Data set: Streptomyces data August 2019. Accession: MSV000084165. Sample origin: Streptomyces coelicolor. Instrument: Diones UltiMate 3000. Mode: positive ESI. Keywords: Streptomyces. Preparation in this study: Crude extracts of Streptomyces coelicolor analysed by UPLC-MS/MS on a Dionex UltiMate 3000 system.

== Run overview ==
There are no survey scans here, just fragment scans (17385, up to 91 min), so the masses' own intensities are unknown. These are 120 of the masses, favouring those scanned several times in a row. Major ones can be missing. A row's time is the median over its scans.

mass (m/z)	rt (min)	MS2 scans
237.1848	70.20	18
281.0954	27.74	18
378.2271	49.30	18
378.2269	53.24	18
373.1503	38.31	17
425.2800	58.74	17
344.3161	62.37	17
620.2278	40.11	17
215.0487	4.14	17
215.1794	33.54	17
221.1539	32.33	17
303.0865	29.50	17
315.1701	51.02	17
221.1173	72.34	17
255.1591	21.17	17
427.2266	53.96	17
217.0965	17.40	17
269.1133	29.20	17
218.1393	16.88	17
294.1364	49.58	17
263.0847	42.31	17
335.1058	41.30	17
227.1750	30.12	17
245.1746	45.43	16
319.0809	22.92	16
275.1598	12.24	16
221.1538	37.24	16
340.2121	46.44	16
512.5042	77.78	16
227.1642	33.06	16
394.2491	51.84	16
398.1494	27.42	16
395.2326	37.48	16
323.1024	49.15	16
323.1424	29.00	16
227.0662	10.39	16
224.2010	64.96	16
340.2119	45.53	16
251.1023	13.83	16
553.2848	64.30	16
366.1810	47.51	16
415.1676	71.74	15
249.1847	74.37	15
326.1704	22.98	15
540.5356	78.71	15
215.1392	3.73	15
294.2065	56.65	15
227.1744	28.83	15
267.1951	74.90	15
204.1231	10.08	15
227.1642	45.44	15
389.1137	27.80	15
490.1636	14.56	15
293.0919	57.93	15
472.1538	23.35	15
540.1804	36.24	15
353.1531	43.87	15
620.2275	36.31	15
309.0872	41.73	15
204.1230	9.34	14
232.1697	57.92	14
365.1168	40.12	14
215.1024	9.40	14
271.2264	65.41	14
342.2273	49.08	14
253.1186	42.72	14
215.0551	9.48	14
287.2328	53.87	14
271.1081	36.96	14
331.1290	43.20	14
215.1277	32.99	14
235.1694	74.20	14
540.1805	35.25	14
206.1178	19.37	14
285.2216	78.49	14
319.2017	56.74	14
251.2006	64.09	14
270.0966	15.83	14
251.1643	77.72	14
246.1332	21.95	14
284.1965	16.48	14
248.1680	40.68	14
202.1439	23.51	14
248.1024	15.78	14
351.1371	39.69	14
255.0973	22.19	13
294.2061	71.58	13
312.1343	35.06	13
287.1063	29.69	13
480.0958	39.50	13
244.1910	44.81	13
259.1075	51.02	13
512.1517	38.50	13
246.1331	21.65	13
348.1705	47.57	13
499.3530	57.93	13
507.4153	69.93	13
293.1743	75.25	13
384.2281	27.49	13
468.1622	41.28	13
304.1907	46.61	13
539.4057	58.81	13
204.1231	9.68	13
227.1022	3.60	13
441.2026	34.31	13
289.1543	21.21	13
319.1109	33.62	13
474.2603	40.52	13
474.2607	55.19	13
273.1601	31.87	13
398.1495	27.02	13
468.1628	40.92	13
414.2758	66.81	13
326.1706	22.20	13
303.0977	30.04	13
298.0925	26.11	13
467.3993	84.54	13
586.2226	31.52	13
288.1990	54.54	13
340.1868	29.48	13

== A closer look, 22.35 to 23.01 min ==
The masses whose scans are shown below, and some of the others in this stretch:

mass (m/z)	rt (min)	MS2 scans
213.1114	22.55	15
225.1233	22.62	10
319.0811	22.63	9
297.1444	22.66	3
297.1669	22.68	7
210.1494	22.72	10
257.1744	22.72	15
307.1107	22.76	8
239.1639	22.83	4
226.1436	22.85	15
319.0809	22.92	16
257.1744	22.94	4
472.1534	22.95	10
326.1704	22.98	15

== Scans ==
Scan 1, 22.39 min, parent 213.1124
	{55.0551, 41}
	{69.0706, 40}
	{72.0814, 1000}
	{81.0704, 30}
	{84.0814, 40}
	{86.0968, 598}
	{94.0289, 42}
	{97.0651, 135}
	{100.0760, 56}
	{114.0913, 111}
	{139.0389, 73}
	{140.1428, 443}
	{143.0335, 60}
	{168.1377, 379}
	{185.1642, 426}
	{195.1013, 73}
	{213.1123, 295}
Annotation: Low-mass fragments fit 72.0814 C4H10N+.

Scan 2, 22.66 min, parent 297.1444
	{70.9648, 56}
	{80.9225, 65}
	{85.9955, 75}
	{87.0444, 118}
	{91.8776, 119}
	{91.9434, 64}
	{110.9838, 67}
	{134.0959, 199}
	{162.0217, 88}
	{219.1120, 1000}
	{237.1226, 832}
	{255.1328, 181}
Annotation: Tentative composition C14H21N2O5+. This spectrum alone may not be enough to confirm it.
Fragment ions:
  87.0444 C4H7O2+
  134.0959 C9H12N+
  219.1120 C12H15N2O2+
  237.1226 C12H17N2O3+
  255.1328 C12H19N2O4+

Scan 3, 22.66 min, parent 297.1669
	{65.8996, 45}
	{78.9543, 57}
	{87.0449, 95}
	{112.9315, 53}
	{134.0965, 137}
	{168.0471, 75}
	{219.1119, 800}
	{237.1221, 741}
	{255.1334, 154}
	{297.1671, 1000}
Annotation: Low-mass fragments fit 134.0965 C9H12N+, 87.0449 C4H7O2+.

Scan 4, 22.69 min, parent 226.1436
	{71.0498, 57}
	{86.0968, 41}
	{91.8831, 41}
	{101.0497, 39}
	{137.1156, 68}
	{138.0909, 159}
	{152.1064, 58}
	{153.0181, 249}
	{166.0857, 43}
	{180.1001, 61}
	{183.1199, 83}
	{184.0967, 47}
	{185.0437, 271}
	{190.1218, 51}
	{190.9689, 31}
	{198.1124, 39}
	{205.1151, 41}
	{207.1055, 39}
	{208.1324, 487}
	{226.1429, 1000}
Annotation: C12H20NO3+; most likely C12H19NO3 as [M+H]+. No structure assigned.
Fragment ions:
  71.0498 C4H7O+
  86.0968 C5H12N+
  138.0909 C8H12NO+
  152.1064 C9H14NO+
  166.0857 C9H12NO2+
  180.1001 C10H14NO2+
  184.0967 C9H14NO3+
  190.1218 C12H16NO+
  198.1124 C10H16NO3+
  208.1324 C12H18NO2+
  226.1429 C12H20NO3+ (precursor)

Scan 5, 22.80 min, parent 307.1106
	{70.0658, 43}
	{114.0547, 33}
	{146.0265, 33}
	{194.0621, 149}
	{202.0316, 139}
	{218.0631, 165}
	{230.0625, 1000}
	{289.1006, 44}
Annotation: Tentative composition C15H19N2O3S+.
Fragment ions:
  70.0658 C4H8N+
  194.0621 C10H12NOS+
  202.0316 C11H8NOS+
  218.0631 C12H12NOS+
  230.0625 C13H12NOS+
  289.1006 C15H17N2O2S+

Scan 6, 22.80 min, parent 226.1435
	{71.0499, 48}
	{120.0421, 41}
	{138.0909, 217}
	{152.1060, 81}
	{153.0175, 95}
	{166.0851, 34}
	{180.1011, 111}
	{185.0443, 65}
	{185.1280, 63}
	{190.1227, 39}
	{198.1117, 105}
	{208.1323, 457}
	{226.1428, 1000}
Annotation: C12H20NO3+; most likely C12H19NO3 as [M+H]+. No structure assigned.
Fragment ions:
  71.0499 C4H7O+
  138.0909 C8H12NO+
  152.1060 C9H14NO+
  166.0851 C9H12NO2+
  180.1011 C10H14NO2+
  190.1227 C12H16NO+
  198.1117 C10H16NO3+
  208.1323 C12H18NO2+
  226.1428 C12H20NO3+ (precursor)

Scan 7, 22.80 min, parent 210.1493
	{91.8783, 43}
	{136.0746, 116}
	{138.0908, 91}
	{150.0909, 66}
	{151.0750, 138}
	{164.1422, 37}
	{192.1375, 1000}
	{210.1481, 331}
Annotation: C12H20NO2+; most likely C12H19NO2 as [M+H]+. No structure assigned.
Fragment ions:
  136.0746 C8H10NO+
  138.0908 C8H12NO+
  150.0909 C9H12NO+
  151.0750 C9H11O2+
  192.1375 C12H18NO+
  210.1481 C12H20NO2+ (precursor)

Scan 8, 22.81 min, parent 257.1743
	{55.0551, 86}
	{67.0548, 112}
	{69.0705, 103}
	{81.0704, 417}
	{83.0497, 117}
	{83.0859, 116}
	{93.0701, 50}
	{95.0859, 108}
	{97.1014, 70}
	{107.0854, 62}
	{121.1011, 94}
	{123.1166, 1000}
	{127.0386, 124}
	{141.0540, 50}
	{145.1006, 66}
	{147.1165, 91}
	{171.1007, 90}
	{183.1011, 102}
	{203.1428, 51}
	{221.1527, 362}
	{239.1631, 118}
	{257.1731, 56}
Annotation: C14H25O4+; most likely C14H24O4 as [M+H]+. No structure assigned.
Fragment ions:
  55.0551 C4H7+
  67.0548 C5H7+
  69.0705 C5H9+
  81.0704 C6H9+
  83.0497 C5H7O+
  83.0859 C6H11+
  93.0701 C7H9+
  95.0859 C7H11+
  97.1014 C7H13+
  107.0854 C8H11+
  121.1011 C9H13+
  123.1166 C9H15+
  127.0386 C6H7O3+
  141.0540 C7H9O3+
  145.1006 C11H13+
  147.1165 C11H15+
  171.1007 C9H15O3+
  183.1011 C10H15O3+
  203.1428 C14H19O+
  221.1527 C14H21O2+
  239.1631 C14H23O3+
  257.1731 C14H25O4+ (precursor)

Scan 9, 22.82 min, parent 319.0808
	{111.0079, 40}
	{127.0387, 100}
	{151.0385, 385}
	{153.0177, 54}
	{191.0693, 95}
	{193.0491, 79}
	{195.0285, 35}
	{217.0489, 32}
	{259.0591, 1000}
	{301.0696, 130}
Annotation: C16H14O7, seen as [M+H]+. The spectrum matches Octoketide 4b, Cc1cc(O)cc2c1C(=O)CC(O)(Cc1cc(=O)cc(O)o1)O2 (MSI level 2). Compound class: Benzopyrans.
Fragment ions:
  111.0079 C5H3O3+ (piece *c1cc(=O)cc(O)o1)
  127.0387 C6H7O3+ (piece *Cc1cc(=O)cc(O)o1)
  151.0385 C8H7O3+
  153.0177 C7H5O4+
  191.0693 C11H11O3+
  193.0491 C10H9O4+ (piece *C1(O)CC(=O)c2c(C)cc(O)cc2O1)
  195.0285 C9H7O5+
  217.0489 C12H9O4+
  259.0591 C14H11O5+
  301.0696 C16H13O6+

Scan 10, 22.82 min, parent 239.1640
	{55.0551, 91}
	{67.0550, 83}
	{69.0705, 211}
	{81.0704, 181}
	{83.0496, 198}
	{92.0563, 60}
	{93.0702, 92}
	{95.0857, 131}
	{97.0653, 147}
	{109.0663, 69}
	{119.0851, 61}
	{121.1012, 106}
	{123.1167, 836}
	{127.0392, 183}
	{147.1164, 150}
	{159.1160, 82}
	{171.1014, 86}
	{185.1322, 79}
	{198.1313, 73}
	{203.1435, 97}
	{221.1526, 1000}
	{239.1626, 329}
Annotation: Composition C14H23O3+; not identified further.
Fragment ions:
  55.0551 C4H7+
  67.0550 C5H7+
  69.0705 C5H9+
  81.0704 C6H9+
  83.0496 C5H7O+
  93.0702 C7H9+
  95.0857 C7H11+
  97.0653 C6H9O+
  119.0851 C9H11+
  121.1012 C9H13+
  123.1167 C9H15+
  127.0392 C6H7O3+
  147.1164 C11H15+
  159.1160 C12H15+
  171.1014 C9H15O3+
  185.1322 C14H17+
  203.1435 C14H19O+
  221.1526 C14H21O2+
  239.1626 C14H23O3+ (precursor)

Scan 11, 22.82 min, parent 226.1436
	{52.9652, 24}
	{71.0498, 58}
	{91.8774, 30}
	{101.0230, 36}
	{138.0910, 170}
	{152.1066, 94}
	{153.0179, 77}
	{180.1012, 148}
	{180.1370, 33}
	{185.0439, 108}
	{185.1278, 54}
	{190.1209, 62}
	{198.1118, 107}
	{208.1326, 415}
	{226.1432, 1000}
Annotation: C12H20NO3+; most likely C12H19NO3 as [M+H]+. No structure assigned.
Fragment ions:
  71.0498 C4H7O+
  101.0230 C4H5O3+
  138.0910 C8H12NO+
  152.1066 C9H14NO+
  180.1012 C10H14NO2+
  180.1370 C11H18NO+
  190.1209 C12H16NO+
  198.1118 C10H16NO3+
  208.1326 C12H18NO2+
  226.1432 C12H20NO3+ (precursor)

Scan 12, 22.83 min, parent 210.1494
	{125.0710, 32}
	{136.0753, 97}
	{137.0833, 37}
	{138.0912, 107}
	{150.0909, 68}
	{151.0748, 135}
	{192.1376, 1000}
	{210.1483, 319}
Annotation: C12H20NO2+; most likely C12H19NO2 as [M+H]+. No structure assigned.
Fragment ions:
  136.0753 C8H10NO+
  138.0912 C8H12NO+
  150.0909 C9H12NO+
  151.0748 C9H11O2+
  192.1376 C12H18NO+
  210.1483 C12H20NO2+ (precursor)

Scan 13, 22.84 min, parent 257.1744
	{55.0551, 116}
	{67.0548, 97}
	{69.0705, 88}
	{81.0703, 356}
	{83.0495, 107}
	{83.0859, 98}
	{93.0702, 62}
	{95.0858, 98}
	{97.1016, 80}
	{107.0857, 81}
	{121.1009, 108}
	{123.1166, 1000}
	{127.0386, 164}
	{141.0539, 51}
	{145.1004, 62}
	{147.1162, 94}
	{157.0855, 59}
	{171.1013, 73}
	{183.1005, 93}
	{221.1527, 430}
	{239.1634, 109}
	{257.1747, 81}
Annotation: C14H25O4+; most likely C14H24O4 as [M+H]+. No structure assigned.
Fragment ions:
  55.0551 C4H7+
  67.0548 C5H7+
  69.0705 C5H9+
  81.0703 C6H9+
  83.0495 C5H7O+
  83.0859 C6H11+
  93.0702 C7H9+
  95.0858 C7H11+
  97.1016 C7H13+
  107.0857 C8H11+
  121.1009 C9H13+
  123.1166 C9H15+
  127.0386 C6H7O3+
  141.0539 C7H9O3+
  145.1004 C11H13+
  147.1162 C11H15+
  157.0855 C8H13O3+
  171.1013 C9H15O3+
  183.1005 C10H15O3+
  221.1527 C14H21O2+
  239.1634 C14H23O3+
  257.1747 C14H25O4+ (precursor)

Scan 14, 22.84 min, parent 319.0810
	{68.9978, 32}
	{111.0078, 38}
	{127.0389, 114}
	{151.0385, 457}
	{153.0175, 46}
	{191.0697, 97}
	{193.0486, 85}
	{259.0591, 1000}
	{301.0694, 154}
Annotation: Octoketide 4b, C16H14O7, [M+H]+, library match (level 2). SMILES Cc1cc(O)cc2c1C(=O)CC(O)(Cc1cc(=O)cc(O)o1)O2.
Fragment ions:
  68.9978 C3HO2+
  111.0078 C5H3O3+ (piece *c1cc(=O)cc(O)o1)
  127.0389 C6H7O3+ (piece *Cc1cc(=O)cc(O)o1)
  151.0385 C8H7O3+
  153.0175 C7H5O4+
  191.0697 C11H11O3+
  193.0486 C10H9O4+ (piece *C1(O)CC(=O)c2c(C)cc(O)cc2O1)
  259.0591 C14H11O5+
  301.0694 C16H13O6+

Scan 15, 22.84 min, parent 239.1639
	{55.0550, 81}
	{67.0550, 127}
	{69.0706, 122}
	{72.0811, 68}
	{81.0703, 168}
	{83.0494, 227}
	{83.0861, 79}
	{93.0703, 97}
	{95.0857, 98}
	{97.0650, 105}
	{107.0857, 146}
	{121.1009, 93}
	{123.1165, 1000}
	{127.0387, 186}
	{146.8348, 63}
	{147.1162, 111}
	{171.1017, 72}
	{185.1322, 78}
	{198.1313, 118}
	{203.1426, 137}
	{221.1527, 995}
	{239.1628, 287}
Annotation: Composition C14H23O3+; not identified further.
Fragment ions:
  55.0550 C4H7+
  67.0550 C5H7+
  69.0706 C5H9+
  81.0703 C6H9+
  83.0494 C5H7O+
  83.0861 C6H11+
  93.0703 C7H9+
  95.0857 C7H11+
  97.0650 C6H9O+
  107.0857 C8H11+
  121.1009 C9H13+
  123.1165 C9H15+
  127.0387 C6H7O3+
  147.1162 C11H15+
  171.1017 C9H15O3+
  185.1322 C14H17+
  203.1426 C14H19O+
  221.1527 C14H21O2+
  239.1628 C14H23O3+ (precursor)

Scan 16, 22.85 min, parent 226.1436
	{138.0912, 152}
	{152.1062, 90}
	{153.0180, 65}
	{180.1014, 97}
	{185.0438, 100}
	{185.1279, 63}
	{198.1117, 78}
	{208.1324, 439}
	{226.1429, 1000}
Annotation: C12H20NO3+; most likely C12H19NO3 as [M+H]+. No structure assigned.
Fragment ions:
  138.0912 C8H12NO+
  152.1062 C9H14NO+
  180.1014 C10H14NO2+
  198.1117 C10H16NO3+
  208.1324 C12H18NO2+
  226.1429 C12H20NO3+ (precursor)

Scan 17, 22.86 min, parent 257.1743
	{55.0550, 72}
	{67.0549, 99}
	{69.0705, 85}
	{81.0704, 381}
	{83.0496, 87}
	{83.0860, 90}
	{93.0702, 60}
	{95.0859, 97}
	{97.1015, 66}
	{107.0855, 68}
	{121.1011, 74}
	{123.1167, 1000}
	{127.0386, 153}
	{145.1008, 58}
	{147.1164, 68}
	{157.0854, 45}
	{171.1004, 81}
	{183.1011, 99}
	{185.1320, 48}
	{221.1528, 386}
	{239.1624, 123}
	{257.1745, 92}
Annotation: C14H25O4+; most likely C14H24O4 as [M+H]+. No structure assigned.
Fragment ions:
  55.0550 C4H7+
  67.0549 C5H7+
  69.0705 C5H9+
  81.0704 C6H9+
  83.0496 C5H7O+
  83.0860 C6H11+
  93.0702 C7H9+
  95.0859 C7H11+
  97.1015 C7H13+
  107.0855 C8H11+
  121.1011 C9H13+
  123.1167 C9H15+
  127.0386 C6H7O3+
  145.1008 C11H13+
  147.1164 C11H15+
  157.0854 C8H13O3+
  171.1004 C9H15O3+
  183.1011 C10H15O3+
  185.1320 C14H17+
  221.1528 C14H21O2+
  239.1624 C14H23O3+
  257.1745 C14H25O4+ (precursor)

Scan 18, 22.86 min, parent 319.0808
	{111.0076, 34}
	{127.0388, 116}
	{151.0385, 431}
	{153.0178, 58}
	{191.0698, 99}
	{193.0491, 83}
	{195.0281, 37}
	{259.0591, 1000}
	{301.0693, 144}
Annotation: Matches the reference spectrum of Octoketide 4b. Formula C16H14O7, ion [M+H]+, structure Cc1cc(O)cc2c1C(=O)CC(O)(Cc1cc(=O)cc(O)o1)O2. Class: Organoheterocyclic compounds > Benzopyrans.
Fragment ions:
  111.0076 C5H3O3+ (piece *c1cc(=O)cc(O)o1)
  127.0388 C6H7O3+ (piece *Cc1cc(=O)cc(O)o1)
  151.0385 C8H7O3+
  153.0178 C7H5O4+
  191.0698 C11H11O3+
  193.0491 C10H9O4+ (piece *C1(O)CC(=O)c2c(C)cc(O)cc2O1)
  195.0281 C9H7O5+
  259.0591 C14H11O5+
  301.0693 C16H13O6+

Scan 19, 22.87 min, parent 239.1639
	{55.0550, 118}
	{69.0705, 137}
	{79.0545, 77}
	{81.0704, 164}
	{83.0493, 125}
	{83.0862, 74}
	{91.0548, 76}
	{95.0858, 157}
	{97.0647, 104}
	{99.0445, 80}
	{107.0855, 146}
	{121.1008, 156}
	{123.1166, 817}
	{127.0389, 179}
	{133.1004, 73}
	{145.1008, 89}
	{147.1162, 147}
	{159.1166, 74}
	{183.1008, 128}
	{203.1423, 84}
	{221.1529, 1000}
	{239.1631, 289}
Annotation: Composition C14H23O3+; not identified further.
Fragment ions:
  55.0550 C4H7+
  69.0705 C5H9+
  79.0545 C6H7+
  81.0704 C6H9+
  83.0493 C5H7O+
  83.0862 C6H11+
  91.0548 C7H7+
  95.0858 C7H11+
  97.0647 C6H9O+
  99.0445 C5H7O2+
  107.0855 C8H11+
  121.1008 C9H13+
  123.1166 C9H15+
  127.0389 C6H7O3+
  133.1004 C10H13+
  145.1008 C11H13+
  147.1162 C11H15+
  159.1166 C12H15+
  183.1008 C10H15O3+
  203.1423 C14H19O+
  221.1529 C14H21O2+
  239.1631 C14H23O3+ (precursor)

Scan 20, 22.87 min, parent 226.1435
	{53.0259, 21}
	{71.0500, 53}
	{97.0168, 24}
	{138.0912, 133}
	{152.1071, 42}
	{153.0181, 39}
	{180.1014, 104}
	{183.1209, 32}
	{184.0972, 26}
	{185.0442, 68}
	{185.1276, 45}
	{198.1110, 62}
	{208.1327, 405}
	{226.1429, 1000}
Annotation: C12H20NO3+; most likely C12H19NO3 as [M+H]+. No structure assigned.
Fragment ions:
  71.0500 C4H7O+
  138.0912 C8H12NO+
  152.1071 C9H14NO+
  180.1014 C10H14NO2+
  184.0972 C9H14NO3+
  198.1110 C10H16NO3+
  208.1327 C12H18NO2+
  226.1429 C12H20NO3+ (precursor)

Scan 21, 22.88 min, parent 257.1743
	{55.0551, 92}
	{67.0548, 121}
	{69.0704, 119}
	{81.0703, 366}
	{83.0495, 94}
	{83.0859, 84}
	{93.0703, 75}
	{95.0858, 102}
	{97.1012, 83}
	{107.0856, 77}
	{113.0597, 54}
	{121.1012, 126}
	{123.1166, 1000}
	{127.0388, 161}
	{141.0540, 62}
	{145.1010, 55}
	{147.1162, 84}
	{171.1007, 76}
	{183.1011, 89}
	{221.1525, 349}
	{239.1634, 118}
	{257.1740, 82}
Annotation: C14H25O4+; most likely C14H24O4 as [M+H]+. No structure assigned.
Fragment ions:
  55.0551 C4H7+
  67.0548 C5H7+
  69.0704 C5H9+
  81.0703 C6H9+
  83.0495 C5H7O+
  83.0859 C6H11+
  93.0703 C7H9+
  95.0858 C7H11+
  97.1012 C7H13+
  107.0856 C8H11+
  113.0597 C6H9O2+
  121.1012 C9H13+
  123.1166 C9H15+
  127.0388 C6H7O3+
  141.0540 C7H9O3+
  145.1010 C11H13+
  147.1162 C11H15+
  171.1007 C9H15O3+
  183.1011 C10H15O3+
  221.1525 C14H21O2+
  239.1634 C14H23O3+
  257.1740 C14H25O4+ (precursor)

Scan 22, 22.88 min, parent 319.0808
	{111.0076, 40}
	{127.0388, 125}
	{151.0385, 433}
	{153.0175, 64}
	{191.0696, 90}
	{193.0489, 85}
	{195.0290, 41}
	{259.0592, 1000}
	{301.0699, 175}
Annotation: Putatively Octoketide 4b (C16H14O7, [M+H]+): Oc1cc(=O)cc(CC2(O)CC(=O)c3c(C)cc(O)cc3O2)o1. Class: Organoheterocyclic compounds > Benzopyrans.
Fragment ions:
  111.0076 C5H3O3+ (piece *c1cc(=O)cc(O)o1)
  127.0388 C6H7O3+ (piece *Cc1cc(=O)cc(O)o1)
  151.0385 C8H7O3+
  153.0175 C7H5O4+
  191.0696 C11H11O3+
  193.0489 C10H9O4+ (piece *C1(O)CC(=O)c2c(C)cc(O)cc2O1)
  195.0290 C9H7O5+
  259.0592 C14H11O5+
  301.0699 C16H13O6+

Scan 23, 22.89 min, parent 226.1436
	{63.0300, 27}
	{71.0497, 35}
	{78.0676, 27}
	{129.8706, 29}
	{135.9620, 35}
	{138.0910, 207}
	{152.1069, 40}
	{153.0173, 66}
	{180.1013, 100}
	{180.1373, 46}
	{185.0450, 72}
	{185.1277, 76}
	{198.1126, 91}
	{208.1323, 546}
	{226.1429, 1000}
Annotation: C12H20NO3+; most likely C12H19NO3 as [M+H]+. No structure assigned.
Fragment ions:
  71.0497 C4H7O+
  138.0910 C8H12NO+
  152.1069 C9H14NO+
  180.1013 C10H14NO2+
  180.1373 C11H18NO+
  198.1126 C10H16NO3+
  208.1323 C12H18NO2+
  226.1429 C12H20NO3+ (precursor)

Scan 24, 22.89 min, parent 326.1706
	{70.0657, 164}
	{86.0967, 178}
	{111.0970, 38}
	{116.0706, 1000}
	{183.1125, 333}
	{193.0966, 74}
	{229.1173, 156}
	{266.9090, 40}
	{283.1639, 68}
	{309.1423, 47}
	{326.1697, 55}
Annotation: C15H24N3O5+; most likely C15H23N3O5 as [M+H]+. No structure assigned.
Fragment ions:
  70.0657 C4H8N+
  86.0967 C5H12N+
  116.0706 C5H10NO2+
  183.1125 C9H15N2O2+
  193.0966 C10H13N2O2+
  229.1173 C10H17N2O4+
  283.1639 C14H23N2O4+
  309.1423 C15H21N2O5+
  326.1697 C15H24N3O5+ (precursor)

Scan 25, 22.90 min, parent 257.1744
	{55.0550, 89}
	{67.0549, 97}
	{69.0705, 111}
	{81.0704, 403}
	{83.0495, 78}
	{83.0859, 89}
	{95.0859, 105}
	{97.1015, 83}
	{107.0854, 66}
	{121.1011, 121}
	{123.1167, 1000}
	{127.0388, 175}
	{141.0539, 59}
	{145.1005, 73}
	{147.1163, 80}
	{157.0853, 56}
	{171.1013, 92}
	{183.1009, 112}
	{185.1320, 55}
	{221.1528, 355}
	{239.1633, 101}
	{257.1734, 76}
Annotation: C14H25O4+; most likely C14H24O4 as [M+H]+. No structure assigned.
Fragment ions:
  55.0550 C4H7+
  67.0549 C5H7+
  69.0705 C5H9+
  81.0704 C6H9+
  83.0495 C5H7O+
  83.0859 C6H11+
  95.0859 C7H11+
  97.1015 C7H13+
  107.0854 C8H11+
  121.1011 C9H13+
  123.1167 C9H15+
  127.0388 C6H7O3+
  141.0539 C7H9O3+
  145.1005 C11H13+
  147.1163 C11H15+
  157.0853 C8H13O3+
  171.1013 C9H15O3+
  183.1009 C10H15O3+
  185.1320 C14H17+
  221.1528 C14H21O2+
  239.1633 C14H23O3+
  257.1734 C14H25O4+ (precursor)

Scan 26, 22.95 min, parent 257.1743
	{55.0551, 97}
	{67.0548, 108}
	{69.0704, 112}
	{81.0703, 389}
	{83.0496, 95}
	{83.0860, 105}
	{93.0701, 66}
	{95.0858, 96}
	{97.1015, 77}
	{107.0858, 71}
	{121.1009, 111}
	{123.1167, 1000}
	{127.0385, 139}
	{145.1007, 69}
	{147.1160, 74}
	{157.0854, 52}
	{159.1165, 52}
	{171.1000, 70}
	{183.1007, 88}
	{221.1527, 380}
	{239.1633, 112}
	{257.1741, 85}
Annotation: C14H25O4+; most likely C14H24O4 as [M+H]+. No structure assigned.
Fragment ions:
  55.0551 C4H7+
  67.0548 C5H7+
  69.0704 C5H9+
  81.0703 C6H9+
  83.0496 C5H7O+
  83.0860 C6H11+
  93.0701 C7H9+
  95.0858 C7H11+
  97.1015 C7H13+
  107.0858 C8H11+
  121.1009 C9H13+
  123.1167 C9H15+
  127.0385 C6H7O3+
  145.1007 C11H13+
  147.1160 C11H15+
  157.0854 C8H13O3+
  159.1165 C12H15+
  171.1000 C9H15O3+
  183.1007 C10H15O3+
  221.1527 C14H21O2+
  239.1633 C14H23O3+
  257.1741 C14H25O4+ (precursor)

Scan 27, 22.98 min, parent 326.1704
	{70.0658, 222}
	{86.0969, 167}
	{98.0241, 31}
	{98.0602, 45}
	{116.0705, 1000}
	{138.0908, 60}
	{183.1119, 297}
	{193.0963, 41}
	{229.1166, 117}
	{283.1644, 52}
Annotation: C15H24N3O5+; most likely C15H23N3O5 as [M+H]+. No structure assigned.
Fragment ions:
  70.0658 C4H8N+
  86.0969 C5H12N+
  98.0602 C5H8NO+
  116.0705 C5H10NO2+
  138.0908 C8H12NO+
  183.1119 C9H15N2O2+
  193.0963 C10H13N2O2+
  229.1166 C10H17N2O4+
  283.1644 C14H23N2O4+

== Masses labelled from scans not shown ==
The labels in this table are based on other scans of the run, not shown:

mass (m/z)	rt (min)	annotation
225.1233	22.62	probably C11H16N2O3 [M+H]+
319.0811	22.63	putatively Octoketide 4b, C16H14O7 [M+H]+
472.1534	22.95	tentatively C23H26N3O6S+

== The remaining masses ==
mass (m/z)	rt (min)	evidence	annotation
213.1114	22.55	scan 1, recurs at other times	unknown (perhaps background, or a peak's tail)
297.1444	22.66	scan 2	tentatively C14H21N2O5+
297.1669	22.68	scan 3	unknown
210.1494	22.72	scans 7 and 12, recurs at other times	probably C12H19NO2 [M+H]+ (perhaps background, or a peak's tail)
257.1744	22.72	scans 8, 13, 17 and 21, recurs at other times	probably C14H24O4 [M+H]+ (perhaps background, or a peak's tail)
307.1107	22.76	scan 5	tentatively C15H19N2O3S+
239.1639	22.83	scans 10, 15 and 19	C14H23O3+
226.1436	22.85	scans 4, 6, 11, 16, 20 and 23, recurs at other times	probably C12H19NO3 [M+H]+ (perhaps background, or a peak's tail)
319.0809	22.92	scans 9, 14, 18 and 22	putatively Octoketide 4b, C16H14O7 [M+H]+
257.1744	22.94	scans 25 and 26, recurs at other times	probably C14H24O4 [M+H]+ (perhaps background, or a peak's tail)
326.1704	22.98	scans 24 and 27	probably C15H23N3O5 [M+H]+